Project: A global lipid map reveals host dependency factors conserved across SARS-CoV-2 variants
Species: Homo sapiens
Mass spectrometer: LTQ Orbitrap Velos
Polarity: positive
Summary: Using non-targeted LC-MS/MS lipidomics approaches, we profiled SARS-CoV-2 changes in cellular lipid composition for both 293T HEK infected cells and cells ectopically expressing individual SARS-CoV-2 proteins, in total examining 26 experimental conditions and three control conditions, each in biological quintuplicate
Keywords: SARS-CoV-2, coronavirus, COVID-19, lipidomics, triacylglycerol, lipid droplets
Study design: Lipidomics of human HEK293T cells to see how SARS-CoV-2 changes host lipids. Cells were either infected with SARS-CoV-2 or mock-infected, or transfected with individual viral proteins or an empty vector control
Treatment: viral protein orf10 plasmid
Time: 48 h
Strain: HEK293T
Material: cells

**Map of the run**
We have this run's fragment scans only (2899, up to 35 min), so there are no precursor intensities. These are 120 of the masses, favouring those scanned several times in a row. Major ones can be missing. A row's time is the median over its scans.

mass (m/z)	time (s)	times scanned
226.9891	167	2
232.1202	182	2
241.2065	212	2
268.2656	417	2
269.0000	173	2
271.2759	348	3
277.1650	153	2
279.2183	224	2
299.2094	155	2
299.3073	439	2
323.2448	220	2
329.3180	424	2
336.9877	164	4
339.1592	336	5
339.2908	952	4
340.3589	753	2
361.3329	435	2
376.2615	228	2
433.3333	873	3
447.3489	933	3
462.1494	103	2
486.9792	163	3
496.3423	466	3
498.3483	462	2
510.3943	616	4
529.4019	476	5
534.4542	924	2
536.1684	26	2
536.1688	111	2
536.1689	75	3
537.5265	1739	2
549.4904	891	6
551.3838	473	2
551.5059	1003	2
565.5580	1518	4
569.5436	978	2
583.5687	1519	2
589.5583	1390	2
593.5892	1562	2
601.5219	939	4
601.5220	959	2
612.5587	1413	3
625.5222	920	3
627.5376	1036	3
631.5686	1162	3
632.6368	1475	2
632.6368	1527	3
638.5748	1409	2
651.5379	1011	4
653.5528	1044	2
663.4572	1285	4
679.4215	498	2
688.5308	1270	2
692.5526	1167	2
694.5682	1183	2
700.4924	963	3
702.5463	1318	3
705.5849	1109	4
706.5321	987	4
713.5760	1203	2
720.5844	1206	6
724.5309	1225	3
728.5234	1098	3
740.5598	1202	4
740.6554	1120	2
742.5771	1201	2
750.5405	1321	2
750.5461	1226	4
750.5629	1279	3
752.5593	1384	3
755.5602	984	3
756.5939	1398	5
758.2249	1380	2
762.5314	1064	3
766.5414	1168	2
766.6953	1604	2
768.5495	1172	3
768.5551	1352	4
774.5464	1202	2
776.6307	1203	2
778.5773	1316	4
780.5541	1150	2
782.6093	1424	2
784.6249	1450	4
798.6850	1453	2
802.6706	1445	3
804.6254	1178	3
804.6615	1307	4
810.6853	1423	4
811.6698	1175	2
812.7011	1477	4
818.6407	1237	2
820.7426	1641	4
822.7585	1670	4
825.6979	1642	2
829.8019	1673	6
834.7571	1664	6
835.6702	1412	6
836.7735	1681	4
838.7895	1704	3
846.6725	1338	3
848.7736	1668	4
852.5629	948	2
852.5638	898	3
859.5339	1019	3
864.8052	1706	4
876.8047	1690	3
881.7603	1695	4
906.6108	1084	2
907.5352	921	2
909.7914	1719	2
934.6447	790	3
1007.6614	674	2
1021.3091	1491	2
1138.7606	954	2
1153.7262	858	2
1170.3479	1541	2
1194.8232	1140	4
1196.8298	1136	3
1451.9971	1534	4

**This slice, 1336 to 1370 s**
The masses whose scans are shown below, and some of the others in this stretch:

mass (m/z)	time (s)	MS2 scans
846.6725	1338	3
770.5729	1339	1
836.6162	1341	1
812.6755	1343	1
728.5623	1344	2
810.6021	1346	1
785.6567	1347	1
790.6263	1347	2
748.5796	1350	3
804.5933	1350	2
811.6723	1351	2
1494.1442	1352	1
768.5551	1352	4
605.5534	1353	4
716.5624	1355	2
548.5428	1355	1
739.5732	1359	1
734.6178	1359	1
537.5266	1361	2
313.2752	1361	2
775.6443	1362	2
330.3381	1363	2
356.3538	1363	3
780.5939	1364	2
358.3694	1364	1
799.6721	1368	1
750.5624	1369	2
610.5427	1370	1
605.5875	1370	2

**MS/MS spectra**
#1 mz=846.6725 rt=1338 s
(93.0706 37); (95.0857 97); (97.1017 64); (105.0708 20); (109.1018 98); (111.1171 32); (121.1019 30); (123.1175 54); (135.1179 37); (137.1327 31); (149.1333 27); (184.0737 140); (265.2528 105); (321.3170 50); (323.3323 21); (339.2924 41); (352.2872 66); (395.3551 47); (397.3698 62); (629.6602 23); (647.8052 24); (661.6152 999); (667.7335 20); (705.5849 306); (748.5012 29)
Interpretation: Fragments with one fitting formula: 123.1175 C9H15+, 109.1018 C8H13+, 97.1017 C7H13+, 95.0857 C7H11+.

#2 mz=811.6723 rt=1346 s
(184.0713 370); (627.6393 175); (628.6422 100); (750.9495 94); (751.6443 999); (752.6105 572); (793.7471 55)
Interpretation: The ion is C47H92N2O6P+. This scan alone may not settle the call.

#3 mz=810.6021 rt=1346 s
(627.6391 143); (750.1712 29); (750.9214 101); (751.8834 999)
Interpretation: Tentative composition C44H86NNaO8P+. This scan alone may not settle the call. Some main peaks are unassigned, so the spectrum may be mixed.

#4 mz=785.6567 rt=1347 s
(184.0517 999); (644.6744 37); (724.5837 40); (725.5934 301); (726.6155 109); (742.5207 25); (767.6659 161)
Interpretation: The ion is C45H90N2O6P+. This scan alone may not settle the call.

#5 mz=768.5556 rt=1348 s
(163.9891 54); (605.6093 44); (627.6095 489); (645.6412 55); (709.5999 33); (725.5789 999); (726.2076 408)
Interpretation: The ion is C41H80NNaO8P+. This scan alone may not settle the call.

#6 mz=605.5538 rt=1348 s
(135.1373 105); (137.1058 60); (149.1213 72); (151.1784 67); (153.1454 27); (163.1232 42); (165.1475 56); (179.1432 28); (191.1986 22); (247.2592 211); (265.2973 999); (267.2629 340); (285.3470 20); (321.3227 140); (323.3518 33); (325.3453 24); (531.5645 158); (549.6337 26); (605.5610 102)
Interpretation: Tentative composition C39H73O4+. This scan alone may not settle the call. Some main peaks are unassigned, so the spectrum may be mixed.

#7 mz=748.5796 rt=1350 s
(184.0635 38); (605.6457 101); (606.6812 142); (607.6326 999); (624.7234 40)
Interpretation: Tentative composition C41H81NO8P+. What was isolated is the M+2 isotope of that ion.

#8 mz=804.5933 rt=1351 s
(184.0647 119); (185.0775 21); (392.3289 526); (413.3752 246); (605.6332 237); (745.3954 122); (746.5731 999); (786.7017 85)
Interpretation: Tentative composition C47H83NO7P+. This scan alone may not settle the call. Some main peaks are unassigned, so the spectrum may be mixed.

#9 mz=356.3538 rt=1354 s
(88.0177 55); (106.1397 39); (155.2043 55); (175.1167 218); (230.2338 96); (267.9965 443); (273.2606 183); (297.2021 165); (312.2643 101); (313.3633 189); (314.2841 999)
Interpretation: Tentative composition C22H46NO2+. Some main peaks are unassigned, so the spectrum may be mixed.

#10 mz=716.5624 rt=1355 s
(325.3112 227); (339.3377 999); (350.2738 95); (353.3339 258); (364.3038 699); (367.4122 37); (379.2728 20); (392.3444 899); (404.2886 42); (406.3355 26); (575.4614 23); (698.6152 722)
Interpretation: Tentative composition C40H79NO7P+. This scan alone may not settle the call.

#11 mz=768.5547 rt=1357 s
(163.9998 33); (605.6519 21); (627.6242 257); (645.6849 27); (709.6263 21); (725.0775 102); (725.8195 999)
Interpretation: The ion is C41H80NNaO8P+. This scan alone may not settle the call. Some main peaks are unassigned, so the spectrum may be mixed.

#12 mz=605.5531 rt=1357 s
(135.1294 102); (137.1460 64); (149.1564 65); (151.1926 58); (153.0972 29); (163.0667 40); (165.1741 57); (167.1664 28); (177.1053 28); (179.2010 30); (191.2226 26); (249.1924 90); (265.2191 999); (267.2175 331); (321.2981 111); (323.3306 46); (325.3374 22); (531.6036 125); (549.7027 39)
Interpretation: The ion is C39H73O4+. This scan alone may not settle the call. Some main peaks are unassigned, so the spectrum may be mixed.

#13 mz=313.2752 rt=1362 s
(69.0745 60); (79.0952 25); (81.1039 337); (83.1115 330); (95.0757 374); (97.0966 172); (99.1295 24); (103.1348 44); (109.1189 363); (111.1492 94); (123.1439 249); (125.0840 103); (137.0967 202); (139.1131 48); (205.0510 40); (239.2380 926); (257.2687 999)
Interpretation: The ion is C19H37O3+. This scan alone may not settle the call. Some main peaks are unassigned, so the spectrum may be mixed.

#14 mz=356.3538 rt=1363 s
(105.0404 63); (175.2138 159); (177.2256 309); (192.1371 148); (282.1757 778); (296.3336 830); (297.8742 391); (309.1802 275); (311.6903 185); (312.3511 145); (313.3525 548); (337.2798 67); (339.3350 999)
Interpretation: Tentative composition C22H46NO2+. Some main peaks are unassigned, so the spectrum may be mixed.

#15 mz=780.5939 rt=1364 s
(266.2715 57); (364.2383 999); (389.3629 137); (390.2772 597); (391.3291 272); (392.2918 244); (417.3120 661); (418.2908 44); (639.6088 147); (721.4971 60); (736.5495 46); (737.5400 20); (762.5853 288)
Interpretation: Tentative composition C45H83NO7P+. Confidence 0.52.
Peak formulas, by exact mass: 390.2772: C24H38O4+• | 639.6088: C44H79O2+ | 762.5853: C45H81NO6P+ (H2O lost)

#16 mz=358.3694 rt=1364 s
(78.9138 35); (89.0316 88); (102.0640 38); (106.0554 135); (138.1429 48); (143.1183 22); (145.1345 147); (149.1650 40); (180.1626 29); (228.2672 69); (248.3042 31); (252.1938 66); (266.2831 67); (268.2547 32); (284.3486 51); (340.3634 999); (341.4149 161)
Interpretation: Tentative composition C22H48NO2+. This scan alone may not settle the call.

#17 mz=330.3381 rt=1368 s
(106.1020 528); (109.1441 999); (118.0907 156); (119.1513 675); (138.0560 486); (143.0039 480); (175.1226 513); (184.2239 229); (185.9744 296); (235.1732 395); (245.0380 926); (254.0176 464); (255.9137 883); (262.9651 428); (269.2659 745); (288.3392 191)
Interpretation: Tentative composition C20H44NO2+. Some main peaks are unassigned, so the spectrum may be mixed.

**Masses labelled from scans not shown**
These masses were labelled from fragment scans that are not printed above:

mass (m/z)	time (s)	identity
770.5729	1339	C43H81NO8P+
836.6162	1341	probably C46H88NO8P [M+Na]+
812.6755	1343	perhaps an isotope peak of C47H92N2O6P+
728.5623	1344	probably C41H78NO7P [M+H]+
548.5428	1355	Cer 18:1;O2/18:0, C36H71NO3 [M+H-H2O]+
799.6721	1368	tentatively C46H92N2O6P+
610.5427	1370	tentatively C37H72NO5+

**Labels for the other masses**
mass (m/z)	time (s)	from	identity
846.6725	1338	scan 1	no label
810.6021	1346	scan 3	tentatively C44H86NNaO8P+ (the spectrum may be mixed)
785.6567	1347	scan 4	probably C45H90N2O6P+
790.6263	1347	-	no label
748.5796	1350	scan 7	perhaps an isotope peak of C41H81NO8P+
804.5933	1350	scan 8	tentatively C47H83NO7P+ (the spectrum may be mixed)
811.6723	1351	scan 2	probably C47H92N2O6P+
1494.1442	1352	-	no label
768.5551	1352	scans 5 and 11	probably C41H80NNaO8P+
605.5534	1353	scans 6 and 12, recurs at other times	tentatively C39H73O4+ (the spectrum may be mixed) (perhaps background, or a peak's tail)
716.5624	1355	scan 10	tentatively C40H79NO7P+
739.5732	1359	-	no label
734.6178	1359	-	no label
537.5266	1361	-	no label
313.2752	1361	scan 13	probably C19H37O3+ (the spectrum may be mixed)
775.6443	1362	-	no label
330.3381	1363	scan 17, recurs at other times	tentatively C20H44NO2+ (the spectrum may be mixed) (perhaps background, or a peak's tail)
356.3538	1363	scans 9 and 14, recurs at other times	tentatively C22H46NO2+ (the spectrum may be mixed) (perhaps background, or a peak's tail)
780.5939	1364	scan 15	tentatively C45H83NO7P+
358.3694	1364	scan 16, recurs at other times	tentatively C22H48NO2+ (perhaps background, or a peak's tail)
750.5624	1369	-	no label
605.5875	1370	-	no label